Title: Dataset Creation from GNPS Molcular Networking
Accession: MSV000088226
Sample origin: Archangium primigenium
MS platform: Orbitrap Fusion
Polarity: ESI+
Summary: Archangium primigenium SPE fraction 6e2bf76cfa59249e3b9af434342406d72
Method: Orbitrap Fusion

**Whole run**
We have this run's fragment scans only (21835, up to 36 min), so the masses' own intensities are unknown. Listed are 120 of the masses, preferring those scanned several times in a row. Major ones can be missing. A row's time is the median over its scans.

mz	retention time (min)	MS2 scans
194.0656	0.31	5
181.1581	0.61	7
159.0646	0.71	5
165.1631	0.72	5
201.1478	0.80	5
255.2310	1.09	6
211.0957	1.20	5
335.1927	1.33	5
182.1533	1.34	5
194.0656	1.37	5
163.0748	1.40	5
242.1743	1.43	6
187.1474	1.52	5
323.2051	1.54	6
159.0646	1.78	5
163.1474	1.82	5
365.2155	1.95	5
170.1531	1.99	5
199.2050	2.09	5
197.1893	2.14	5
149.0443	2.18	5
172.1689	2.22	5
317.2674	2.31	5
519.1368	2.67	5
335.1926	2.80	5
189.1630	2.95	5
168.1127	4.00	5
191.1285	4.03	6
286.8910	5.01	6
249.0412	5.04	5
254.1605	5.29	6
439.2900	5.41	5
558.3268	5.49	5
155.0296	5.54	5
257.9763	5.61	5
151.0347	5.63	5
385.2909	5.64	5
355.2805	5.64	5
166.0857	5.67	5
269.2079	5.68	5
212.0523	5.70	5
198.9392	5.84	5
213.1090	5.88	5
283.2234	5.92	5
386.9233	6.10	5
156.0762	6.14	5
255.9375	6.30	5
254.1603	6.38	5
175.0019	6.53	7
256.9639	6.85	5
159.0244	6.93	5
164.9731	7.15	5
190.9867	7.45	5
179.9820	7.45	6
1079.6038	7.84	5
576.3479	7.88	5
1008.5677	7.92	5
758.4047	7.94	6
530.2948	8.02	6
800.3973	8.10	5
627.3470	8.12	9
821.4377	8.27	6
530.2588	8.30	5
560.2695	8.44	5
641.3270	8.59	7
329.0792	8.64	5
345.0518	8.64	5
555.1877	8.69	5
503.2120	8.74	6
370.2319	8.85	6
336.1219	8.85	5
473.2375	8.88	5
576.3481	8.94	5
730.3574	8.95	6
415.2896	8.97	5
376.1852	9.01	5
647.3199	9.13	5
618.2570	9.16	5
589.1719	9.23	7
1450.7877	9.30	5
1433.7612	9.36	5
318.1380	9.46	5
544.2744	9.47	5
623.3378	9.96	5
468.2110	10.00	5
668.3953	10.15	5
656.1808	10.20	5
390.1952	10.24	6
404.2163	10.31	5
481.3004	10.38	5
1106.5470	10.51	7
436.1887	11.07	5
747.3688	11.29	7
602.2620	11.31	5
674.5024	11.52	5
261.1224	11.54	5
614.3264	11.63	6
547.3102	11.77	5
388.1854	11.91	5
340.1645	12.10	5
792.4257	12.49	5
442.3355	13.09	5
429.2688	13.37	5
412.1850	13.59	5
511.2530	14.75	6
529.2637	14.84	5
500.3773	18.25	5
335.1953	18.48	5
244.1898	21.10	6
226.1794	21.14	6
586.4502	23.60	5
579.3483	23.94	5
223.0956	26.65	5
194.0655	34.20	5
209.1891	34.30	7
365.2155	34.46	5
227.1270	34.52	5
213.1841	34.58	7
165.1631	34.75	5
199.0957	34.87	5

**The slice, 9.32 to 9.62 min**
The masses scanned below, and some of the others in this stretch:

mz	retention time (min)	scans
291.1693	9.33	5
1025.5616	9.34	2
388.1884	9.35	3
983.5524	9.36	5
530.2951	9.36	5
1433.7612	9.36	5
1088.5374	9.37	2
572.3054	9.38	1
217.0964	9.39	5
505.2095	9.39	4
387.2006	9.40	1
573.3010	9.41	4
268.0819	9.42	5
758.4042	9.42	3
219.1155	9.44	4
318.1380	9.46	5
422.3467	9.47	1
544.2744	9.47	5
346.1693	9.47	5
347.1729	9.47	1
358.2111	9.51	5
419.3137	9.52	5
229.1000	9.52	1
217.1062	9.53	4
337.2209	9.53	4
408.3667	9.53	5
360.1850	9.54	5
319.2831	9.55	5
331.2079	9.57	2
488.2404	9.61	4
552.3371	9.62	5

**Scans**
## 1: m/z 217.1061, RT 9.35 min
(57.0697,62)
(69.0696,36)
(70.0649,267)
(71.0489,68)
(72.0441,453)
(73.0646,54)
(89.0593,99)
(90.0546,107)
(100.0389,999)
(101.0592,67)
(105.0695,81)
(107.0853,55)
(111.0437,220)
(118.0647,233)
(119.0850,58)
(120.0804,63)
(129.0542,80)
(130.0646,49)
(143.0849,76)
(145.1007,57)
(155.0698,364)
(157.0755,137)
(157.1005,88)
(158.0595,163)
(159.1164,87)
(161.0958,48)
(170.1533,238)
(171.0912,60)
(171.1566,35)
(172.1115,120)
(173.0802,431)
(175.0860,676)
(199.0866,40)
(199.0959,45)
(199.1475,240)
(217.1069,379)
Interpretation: Low-mass fragments fit 173.0802 C8H13O4+, 171.0912 C11H11N2+, 157.0755 C10H9N2+, 155.0698 C8H11O3+, 129.0542 C6H9O3+, 120.0804 C8H10N+, 118.0647 C8H8N+, 111.0437 C6H7O2+, 107.0853 C8H11+, 105.0695 C8H9+, 101.0592 C5H9O2+, 89.0593 C4H9O2+, 73.0646 C4H9O+, 72.0441 C3H6NO+, 71.0489 C4H7O+, 70.0649 C4H8N+, 57.0697 C4H9+. Often a marker: 70.0649 (proline immonium); isomers are possible. No formula scored well. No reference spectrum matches.

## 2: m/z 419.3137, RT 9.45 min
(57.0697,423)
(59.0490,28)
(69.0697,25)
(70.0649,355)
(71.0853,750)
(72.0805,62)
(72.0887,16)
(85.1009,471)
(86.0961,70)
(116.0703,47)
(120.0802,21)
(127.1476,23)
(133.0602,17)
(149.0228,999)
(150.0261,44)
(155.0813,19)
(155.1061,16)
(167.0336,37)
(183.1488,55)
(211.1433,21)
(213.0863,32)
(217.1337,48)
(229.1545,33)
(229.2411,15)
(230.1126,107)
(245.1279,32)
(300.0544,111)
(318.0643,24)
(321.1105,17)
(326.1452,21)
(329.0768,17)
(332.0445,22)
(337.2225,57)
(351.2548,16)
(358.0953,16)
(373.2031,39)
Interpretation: Low-mass fragments fit 86.0961 C5H12N+, 85.1009 C6H13+, 72.0805 C4H10N+, 71.0853 C5H11+, 70.0649 C4H8N+, 57.0697 C4H9+. Often a marker: 70.0649 (proline immonium); isomers are possible. No formula scored well. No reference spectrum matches.

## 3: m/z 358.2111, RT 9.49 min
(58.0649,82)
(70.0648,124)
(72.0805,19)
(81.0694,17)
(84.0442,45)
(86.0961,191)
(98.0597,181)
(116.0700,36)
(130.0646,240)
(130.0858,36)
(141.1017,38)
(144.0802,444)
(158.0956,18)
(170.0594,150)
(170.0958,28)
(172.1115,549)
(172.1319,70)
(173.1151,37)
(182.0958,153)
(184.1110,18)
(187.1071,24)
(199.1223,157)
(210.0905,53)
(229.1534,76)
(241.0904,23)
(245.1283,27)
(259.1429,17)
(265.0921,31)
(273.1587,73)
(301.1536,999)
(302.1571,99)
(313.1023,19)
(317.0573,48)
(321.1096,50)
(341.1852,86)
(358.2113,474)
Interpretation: Likely formula C20H27N3O3 ([M+H]+, ion C20H28N3O3+).
Peak assignments:
- m/z 358.2113 precursor
- m/z 341.1852 C20H25N2O3+ (loss of NH3)
- m/z 301.1536 C17H21N2O3+ (loss of C3H7N)
- m/z 273.1587 C16H21N2O2+ (loss of C4H7NO)
- m/z 229.1534 C11H21N2O3+
- m/z 210.0905 C14H12NO+
- m/z 199.1223 C13H15N2+
- m/z 182.0958 C13H12N+
- m/z 172.1319 C9H18NO2+
- m/z 172.1115 C12H14N+
- m/z 170.0594 C11H8NO+
- m/z 144.0802 C10H10N+
- m/z 130.0646 C9H8N+
- m/z 98.0597 C5H8NO+
- m/z 86.0961 C5H12N+
- m/z 84.0442 C4H6NO+
- m/z 70.0648 C4H8N+
- m/z 58.0649 C3H8N+

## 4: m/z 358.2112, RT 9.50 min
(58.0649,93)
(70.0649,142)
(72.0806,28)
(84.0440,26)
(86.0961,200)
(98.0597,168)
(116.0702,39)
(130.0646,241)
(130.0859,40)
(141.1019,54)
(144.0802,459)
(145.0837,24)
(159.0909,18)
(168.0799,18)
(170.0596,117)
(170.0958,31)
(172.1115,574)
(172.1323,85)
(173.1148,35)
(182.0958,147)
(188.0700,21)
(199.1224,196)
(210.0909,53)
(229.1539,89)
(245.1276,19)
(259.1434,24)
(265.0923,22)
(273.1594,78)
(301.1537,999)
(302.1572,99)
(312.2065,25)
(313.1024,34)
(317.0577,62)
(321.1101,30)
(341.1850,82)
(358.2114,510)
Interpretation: Likely formula C20H27N3O3 ([M+H]+, ion C20H28N3O3+).
Peak assignments:
- m/z 358.2114 precursor
- m/z 341.1850 C20H25N2O3+ (loss of NH3)
- m/z 301.1537 C17H21N2O3+ (loss of C3H7N)
- m/z 273.1594 C16H21N2O2+ (loss of C4H7NO)
- m/z 229.1539 C11H21N2O3+
- m/z 210.0909 C14H12NO+
- m/z 199.1224 C13H15N2+
- m/z 182.0958 C13H12N+
- m/z 172.1323 C9H18NO2+
- m/z 172.1115 C12H14N+
- m/z 170.0596 C11H8NO+
- m/z 144.0802 C10H10N+
- m/z 141.1019 C7H13N2O+
- m/z 130.0859 C6H12NO2+
- m/z 130.0646 C9H8N+
- m/z 98.0597 C5H8NO+
- m/z 86.0961 C5H12N+
- m/z 70.0649 C4H8N+
- m/z 58.0649 C3H8N+

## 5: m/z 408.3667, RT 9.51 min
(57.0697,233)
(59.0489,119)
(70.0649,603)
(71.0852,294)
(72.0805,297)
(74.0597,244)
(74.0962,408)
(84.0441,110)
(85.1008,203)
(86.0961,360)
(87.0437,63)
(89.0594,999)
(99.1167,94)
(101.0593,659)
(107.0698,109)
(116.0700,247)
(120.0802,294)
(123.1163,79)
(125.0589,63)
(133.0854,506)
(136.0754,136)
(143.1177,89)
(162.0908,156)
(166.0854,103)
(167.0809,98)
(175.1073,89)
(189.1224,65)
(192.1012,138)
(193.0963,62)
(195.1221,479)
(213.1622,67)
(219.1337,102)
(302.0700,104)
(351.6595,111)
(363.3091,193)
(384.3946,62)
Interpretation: Best ion formula, uncertain: C22H50NO5+.
Peak assignments:
- m/z 363.3091 C20H43O5+ (loss of C2H7N)
- m/z 195.1221 C8H19O5+
- m/z 125.0589 C7H9O2+
- m/z 123.1163 C9H15+
- m/z 107.0698 C4H11O3+
- m/z 101.0593 C5H9O2+
- m/z 99.1167 C7H15+
- m/z 87.0437 C4H7O2+
- m/z 85.1008 C6H13+
- m/z 71.0852 C5H11+
- m/z 59.0489 C3H7O+
- m/z 57.0697 C4H9+

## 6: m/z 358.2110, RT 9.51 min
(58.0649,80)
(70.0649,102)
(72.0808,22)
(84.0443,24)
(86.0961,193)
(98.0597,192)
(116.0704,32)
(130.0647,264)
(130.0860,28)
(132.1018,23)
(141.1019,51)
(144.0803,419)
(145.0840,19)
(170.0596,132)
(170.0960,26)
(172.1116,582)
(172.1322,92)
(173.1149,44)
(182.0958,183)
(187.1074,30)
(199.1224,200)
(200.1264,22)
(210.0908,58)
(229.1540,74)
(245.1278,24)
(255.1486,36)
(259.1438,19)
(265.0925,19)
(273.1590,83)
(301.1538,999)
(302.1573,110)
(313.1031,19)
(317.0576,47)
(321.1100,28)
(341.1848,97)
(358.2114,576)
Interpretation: Likely formula C20H27N3O3 ([M+H]+, ion C20H28N3O3+).
Peak assignments:
- m/z 358.2114 precursor
- m/z 341.1848 C20H25N2O3+ (loss of NH3)
- m/z 301.1538 C17H21N2O3+ (loss of C3H7N)
- m/z 273.1590 C16H21N2O2+ (loss of C4H7NO)
- m/z 229.1540 C11H21N2O3+
- m/z 210.0908 C14H12NO+
- m/z 199.1224 C13H15N2+
- m/z 182.0958 C13H12N+
- m/z 172.1322 C9H18NO2+
- m/z 172.1116 C12H14N+
- m/z 170.0596 C11H8NO+
- m/z 144.0803 C10H10N+
- m/z 141.1019 C7H13N2O+
- m/z 130.0647 C9H8N+
- m/z 98.0597 C5H8NO+
- m/z 86.0961 C5H12N+
- m/z 70.0649 C4H8N+
- m/z 58.0649 C3H8N+

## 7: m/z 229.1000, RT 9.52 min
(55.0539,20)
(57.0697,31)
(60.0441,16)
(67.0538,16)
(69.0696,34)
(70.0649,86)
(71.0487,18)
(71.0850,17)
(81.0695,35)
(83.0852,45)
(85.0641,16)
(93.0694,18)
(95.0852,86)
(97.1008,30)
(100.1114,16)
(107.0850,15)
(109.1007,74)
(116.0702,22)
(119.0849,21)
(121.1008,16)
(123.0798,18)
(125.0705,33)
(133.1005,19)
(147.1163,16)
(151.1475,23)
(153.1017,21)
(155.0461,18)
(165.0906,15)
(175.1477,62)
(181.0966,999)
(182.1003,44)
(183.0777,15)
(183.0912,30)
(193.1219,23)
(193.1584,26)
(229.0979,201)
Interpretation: Likely formula C10H16N2O2S ([M+H]+, ion C10H17N2O2S+).
Peak assignments:
- m/z 229.0979 precursor
- m/z 181.0966 C9H13N2O2+ (loss of CH4S)
- m/z 109.1007 C8H13+
- m/z 95.0852 C7H11+
- m/z 83.0852 C6H11+
- m/z 70.0649 C4H8N+

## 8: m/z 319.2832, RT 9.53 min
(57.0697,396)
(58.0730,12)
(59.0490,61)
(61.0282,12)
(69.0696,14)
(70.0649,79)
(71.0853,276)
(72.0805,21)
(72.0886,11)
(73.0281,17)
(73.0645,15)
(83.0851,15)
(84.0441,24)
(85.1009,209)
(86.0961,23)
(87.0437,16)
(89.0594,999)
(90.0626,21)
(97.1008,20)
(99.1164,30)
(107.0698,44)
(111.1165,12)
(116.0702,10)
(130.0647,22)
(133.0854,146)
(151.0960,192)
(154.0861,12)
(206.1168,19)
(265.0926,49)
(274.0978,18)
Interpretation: [M+H]+ of Triethylene Glycol Monododecyl Ether (C18H38O4); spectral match. CCCCCCCCCCCCOCCOCCOCCO The spectrum does not place double bonds or branches.
Peak assignments:
- m/z 151.0960 C6H15O4+
- m/z 107.0698 C4H11O3+
- m/z 99.1164 C7H15+
- m/z 97.1008 C7H13+
- m/z 85.1009 C6H13+
- m/z 73.0645 C4H9O+
- m/z 71.0853 C5H11+
- m/z 57.0697 C4H9+

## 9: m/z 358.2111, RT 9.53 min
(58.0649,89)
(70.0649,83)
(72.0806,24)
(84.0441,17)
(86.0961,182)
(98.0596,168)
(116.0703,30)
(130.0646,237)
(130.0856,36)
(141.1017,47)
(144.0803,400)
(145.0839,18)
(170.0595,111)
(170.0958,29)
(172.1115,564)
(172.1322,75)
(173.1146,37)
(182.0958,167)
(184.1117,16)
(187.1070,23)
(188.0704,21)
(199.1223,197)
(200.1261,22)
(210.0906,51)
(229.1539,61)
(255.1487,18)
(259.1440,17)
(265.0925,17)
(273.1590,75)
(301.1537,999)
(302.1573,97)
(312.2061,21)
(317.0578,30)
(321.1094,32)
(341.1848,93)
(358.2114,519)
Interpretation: Likely formula C20H27N3O3 ([M+H]+, ion C20H28N3O3+).
Peak assignments:
- m/z 358.2114 precursor
- m/z 341.1848 C20H25N2O3+ (loss of NH3)
- m/z 301.1537 C17H21N2O3+ (loss of C3H7N)
- m/z 273.1590 C16H21N2O2+ (loss of C4H7NO)
- m/z 229.1539 C11H21N2O3+
- m/z 210.0906 C14H12NO+
- m/z 199.1223 C13H15N2+
- m/z 182.0958 C13H12N+
- m/z 172.1322 C9H18NO2+
- m/z 172.1115 C12H14N+
- m/z 170.0595 C11H8NO+
- m/z 144.0803 C10H10N+
- m/z 141.1017 C7H13N2O+
- m/z 130.0646 C9H8N+
- m/z 98.0596 C5H8NO+
- m/z 86.0961 C5H12N+
- m/z 70.0649 C4H8N+
- m/z 58.0649 C3H8N+

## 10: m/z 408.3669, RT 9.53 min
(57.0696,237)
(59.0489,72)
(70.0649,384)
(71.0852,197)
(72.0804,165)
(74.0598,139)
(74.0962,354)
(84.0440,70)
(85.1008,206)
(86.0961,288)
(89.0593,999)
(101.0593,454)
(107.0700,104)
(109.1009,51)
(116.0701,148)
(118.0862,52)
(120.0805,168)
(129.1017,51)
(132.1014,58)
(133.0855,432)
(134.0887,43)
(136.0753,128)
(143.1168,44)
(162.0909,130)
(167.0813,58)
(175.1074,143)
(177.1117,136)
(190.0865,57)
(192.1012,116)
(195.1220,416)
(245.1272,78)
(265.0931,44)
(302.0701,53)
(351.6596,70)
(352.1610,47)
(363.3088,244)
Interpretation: The ion is C22H50NO5+.
Peak assignments:
- m/z 363.3088 C20H43O5+ (loss of C2H7N)
- m/z 195.1220 C8H19O5+
- m/z 109.1009 C8H13+
- m/z 107.0700 C4H11O3+
- m/z 101.0593 C5H9O2+
- m/z 85.1008 C6H13+
- m/z 71.0852 C5H11+
- m/z 59.0489 C3H7O+
- m/z 57.0696 C4H9+

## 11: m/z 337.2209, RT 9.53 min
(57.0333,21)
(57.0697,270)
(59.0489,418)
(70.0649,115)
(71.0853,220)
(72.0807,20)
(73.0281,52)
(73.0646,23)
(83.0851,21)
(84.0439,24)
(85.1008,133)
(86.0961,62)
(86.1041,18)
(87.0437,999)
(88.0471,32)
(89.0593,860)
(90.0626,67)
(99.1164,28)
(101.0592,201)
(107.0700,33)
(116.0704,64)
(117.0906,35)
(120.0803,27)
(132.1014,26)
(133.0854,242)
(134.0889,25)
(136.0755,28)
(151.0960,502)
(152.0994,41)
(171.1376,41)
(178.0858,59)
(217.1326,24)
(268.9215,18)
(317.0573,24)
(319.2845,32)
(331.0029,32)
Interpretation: Low-mass fragments fit 151.0960 C6H15O4+, 133.0854 C6H13O3+, 116.0704 C5H10NO2+, 101.0592 C5H9O2+, 89.0593 C4H9O2+, 87.0437 C4H7O2+, 86.0961 C5H12N+, 85.1008 C6H13+, 73.0281 C3H5O2+, 71.0853 C5H11+, 70.0649 C4H8N+, 59.0489 C3H7O+, 57.0697 C4H9+. Often a marker: 133.0854 (polyethylene glycol unit), 89.0593 (polyethylene glycol unit); isomers are possible. No formula scored well. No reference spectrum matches.

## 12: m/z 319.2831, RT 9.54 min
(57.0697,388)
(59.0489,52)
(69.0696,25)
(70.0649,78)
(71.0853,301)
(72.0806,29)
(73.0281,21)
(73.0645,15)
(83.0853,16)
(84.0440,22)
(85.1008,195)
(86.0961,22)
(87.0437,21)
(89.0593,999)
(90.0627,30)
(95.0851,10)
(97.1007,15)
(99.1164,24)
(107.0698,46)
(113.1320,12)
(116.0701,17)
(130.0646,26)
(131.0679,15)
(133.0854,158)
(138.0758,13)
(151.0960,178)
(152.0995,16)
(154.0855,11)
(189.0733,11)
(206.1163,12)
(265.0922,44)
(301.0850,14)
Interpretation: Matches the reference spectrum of Triethylene Glycol Monododecyl Ether. Formula C18H38O4, ion [M+H]+, structure O(CCO)CCOCCOCCCCCCCCCCCC. Branching and double-bond position are not determined by this spectrum.
Peak assignments:
- m/z 151.0960 C6H15O4+
- m/z 107.0698 C4H11O3+
- m/z 99.1164 C7H15+
- m/z 97.1007 C7H13+
- m/z 85.1008 C6H13+
- m/z 73.0645 C4H9O+
- m/z 71.0853 C5H11+
- m/z 57.0697 C4H9+

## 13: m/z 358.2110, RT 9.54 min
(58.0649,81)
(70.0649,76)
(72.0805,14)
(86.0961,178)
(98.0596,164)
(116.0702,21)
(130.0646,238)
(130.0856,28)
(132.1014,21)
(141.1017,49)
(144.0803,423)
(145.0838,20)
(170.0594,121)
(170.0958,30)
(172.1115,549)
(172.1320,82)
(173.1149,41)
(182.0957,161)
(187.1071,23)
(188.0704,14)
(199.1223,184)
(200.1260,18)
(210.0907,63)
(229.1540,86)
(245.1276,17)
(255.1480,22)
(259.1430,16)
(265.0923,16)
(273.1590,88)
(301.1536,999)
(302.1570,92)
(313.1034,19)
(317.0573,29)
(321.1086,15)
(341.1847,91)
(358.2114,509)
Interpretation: Likely formula C20H27N3O3 ([M+H]+, ion C20H28N3O3+).
Peak assignments:
- m/z 358.2114 precursor
- m/z 341.1847 C20H25N2O3+ (loss of NH3)
- m/z 301.1536 C17H21N2O3+ (loss of C3H7N)
- m/z 273.1590 C16H21N2O2+ (loss of C4H7NO)
- m/z 229.1540 C11H21N2O3+
- m/z 210.0907 C14H12NO+
- m/z 199.1223 C13H15N2+
- m/z 182.0957 C13H12N+
- m/z 172.1320 C9H18NO2+
- m/z 172.1115 C12H14N+
- m/z 170.0594 C11H8NO+
- m/z 144.0803 C10H10N+
- m/z 141.1017 C7H13N2O+
- m/z 130.0646 C9H8N+
- m/z 98.0596 C5H8NO+
- m/z 86.0961 C5H12N+
- m/z 70.0649 C4H8N+
- m/z 58.0649 C3H8N+

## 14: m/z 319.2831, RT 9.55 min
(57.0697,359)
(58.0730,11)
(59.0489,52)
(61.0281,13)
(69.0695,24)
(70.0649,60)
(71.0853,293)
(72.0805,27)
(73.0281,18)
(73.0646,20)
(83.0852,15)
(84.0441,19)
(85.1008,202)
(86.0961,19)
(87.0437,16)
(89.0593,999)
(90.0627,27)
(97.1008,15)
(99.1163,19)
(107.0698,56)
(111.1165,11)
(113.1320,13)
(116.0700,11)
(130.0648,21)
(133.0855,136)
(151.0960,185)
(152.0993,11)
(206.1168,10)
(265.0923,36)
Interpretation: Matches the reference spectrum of Triethylene Glycol Monododecyl Ether. Formula C18H38O4, ion [M+H]+, structure CCCCCCCCCCCCOCCOCCOCCO. Chain isomers are possible.
Peak assignments:
- m/z 151.0960 C6H15O4+
- m/z 107.0698 C4H11O3+
- m/z 99.1163 C7H15+
- m/z 97.1008 C7H13+
- m/z 85.1008 C6H13+
- m/z 73.0646 C4H9O+
- m/z 71.0853 C5H11+
- m/z 57.0697 C4H9+

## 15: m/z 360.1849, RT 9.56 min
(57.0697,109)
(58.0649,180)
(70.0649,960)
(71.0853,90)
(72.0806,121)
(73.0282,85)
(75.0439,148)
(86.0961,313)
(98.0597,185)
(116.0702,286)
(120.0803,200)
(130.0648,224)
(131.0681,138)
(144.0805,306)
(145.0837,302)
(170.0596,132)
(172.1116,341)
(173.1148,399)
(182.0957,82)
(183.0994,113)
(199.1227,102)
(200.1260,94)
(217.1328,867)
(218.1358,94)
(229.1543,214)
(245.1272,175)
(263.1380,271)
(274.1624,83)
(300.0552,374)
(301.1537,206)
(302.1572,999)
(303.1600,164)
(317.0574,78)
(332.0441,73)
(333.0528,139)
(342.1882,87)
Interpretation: Low-mass fragments fit 172.1116 C12H14N+, 144.0805 C10H10N+, 130.0648 C9H8N+, 120.0803 C8H10N+, 116.0702 C5H10NO2+, 98.0597 C5H8NO+, 86.0961 C5H12N+, 75.0439 C3H7O2+, 73.0282 C3H5O2+, 72.0806 C4H10N+, 71.0853 C5H11+, 70.0649 C4H8N+, 58.0649 C3H8N+, 57.0697 C4H9+. Often a marker: 130.0648 (indole methylene), 120.0803 (phenylalanine immonium), 86.0961 (leucine or isoleucine immonium); isomers are possible. No formula scored well. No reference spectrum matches.

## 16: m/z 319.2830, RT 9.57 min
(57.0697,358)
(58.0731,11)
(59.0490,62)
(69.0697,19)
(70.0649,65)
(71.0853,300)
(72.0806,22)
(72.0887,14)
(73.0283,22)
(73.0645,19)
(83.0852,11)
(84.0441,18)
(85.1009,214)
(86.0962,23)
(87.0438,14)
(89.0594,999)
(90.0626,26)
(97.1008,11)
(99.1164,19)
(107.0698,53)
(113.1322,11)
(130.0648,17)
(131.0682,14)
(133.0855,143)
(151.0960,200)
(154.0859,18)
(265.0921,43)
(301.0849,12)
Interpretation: C18H38O4, seen as [M+H]+. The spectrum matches Triethylene Glycol Monododecyl Ether, CCCCCCCCCCCCOCCOCCOCCO (MSI level 2). The spectrum does not place double bonds or branches.
Peak assignments:
- m/z 151.0960 C6H15O4+
- m/z 107.0698 C4H11O3+
- m/z 99.1164 C7H15+
- m/z 97.1008 C7H13+
- m/z 85.1009 C6H13+
- m/z 73.0645 C4H9O+
- m/z 71.0853 C5H11+
- m/z 57.0697 C4H9+

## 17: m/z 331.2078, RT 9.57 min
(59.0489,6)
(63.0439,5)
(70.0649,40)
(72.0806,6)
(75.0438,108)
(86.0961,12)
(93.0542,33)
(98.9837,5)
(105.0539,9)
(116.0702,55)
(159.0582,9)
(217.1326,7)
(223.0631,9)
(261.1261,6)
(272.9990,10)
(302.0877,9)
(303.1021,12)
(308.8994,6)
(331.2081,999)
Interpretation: Low-mass fragments fit 116.0702 C5H10NO2+, 105.0539 C4H9O3+, 93.0542 C3H9O3+, 86.0961 C5H12N+, 75.0438 C3H7O2+, 72.0806 C4H10N+, 70.0649 C4H8N+, 59.0489 C3H7O+. Often a marker: 70.0649 (proline immonium); isomers are possible. No formula scored well. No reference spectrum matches.

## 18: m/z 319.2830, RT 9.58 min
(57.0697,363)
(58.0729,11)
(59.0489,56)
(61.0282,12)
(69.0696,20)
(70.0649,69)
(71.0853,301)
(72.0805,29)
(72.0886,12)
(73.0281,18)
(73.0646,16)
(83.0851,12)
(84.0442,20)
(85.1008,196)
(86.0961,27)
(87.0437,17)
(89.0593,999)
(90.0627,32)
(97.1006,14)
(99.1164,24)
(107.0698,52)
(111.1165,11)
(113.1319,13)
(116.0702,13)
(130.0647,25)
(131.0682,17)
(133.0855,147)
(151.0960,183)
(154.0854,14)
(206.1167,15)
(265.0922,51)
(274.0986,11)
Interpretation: Neutral formula C18H38O4 ([M+H]+); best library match Triethylene Glycol Monododecyl Ether, SMILES CCCCCCCCCCCCOCCOCCOCCO. Chain, branch and double-bond positions are not determined.
Peak assignments:
- m/z 151.0960 C6H15O4+
- m/z 107.0698 C4H11O3+
- m/z 99.1164 C7H15+
- m/z 97.1006 C7H13+
- m/z 85.1008 C6H13+
- m/z 73.0646 C4H9O+
- m/z 71.0853 C5H11+
- m/z 57.0697 C4H9+

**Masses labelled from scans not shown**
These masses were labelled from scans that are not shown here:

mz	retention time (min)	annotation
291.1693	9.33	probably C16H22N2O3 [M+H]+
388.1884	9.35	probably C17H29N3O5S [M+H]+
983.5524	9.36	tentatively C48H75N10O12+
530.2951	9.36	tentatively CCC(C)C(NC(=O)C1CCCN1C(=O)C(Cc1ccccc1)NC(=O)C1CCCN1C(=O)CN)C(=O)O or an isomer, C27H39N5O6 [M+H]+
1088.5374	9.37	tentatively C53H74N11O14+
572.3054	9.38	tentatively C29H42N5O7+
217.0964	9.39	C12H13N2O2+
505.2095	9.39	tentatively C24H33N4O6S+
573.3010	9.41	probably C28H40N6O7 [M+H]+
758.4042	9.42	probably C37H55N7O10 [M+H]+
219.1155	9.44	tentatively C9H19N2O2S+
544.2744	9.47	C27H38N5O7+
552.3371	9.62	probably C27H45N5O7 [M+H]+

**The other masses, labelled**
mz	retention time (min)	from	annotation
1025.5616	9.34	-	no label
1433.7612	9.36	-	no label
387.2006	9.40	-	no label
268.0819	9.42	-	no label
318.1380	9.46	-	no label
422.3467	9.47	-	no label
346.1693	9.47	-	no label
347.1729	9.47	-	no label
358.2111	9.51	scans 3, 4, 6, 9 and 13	probably C20H27N3O3 [M+H]+
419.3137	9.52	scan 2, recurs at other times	no label (perhaps background, or a peak's tail)
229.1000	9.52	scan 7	probably C10H16N2O2S [M+H]+
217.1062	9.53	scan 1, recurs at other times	no label (perhaps background, or a peak's tail)
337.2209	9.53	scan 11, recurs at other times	no label (perhaps background, or a peak's tail)
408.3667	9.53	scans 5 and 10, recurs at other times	tentatively C22H50NO5+ (perhaps background, or a peak's tail)
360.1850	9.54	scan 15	no label
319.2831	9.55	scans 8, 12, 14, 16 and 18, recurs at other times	putatively Triethylene Glycol Monododecyl Ether or an isomer, C18H38O4 [M+H]+, usually a lab contaminant (perhaps background, or a peak's tail)
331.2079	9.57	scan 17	no label
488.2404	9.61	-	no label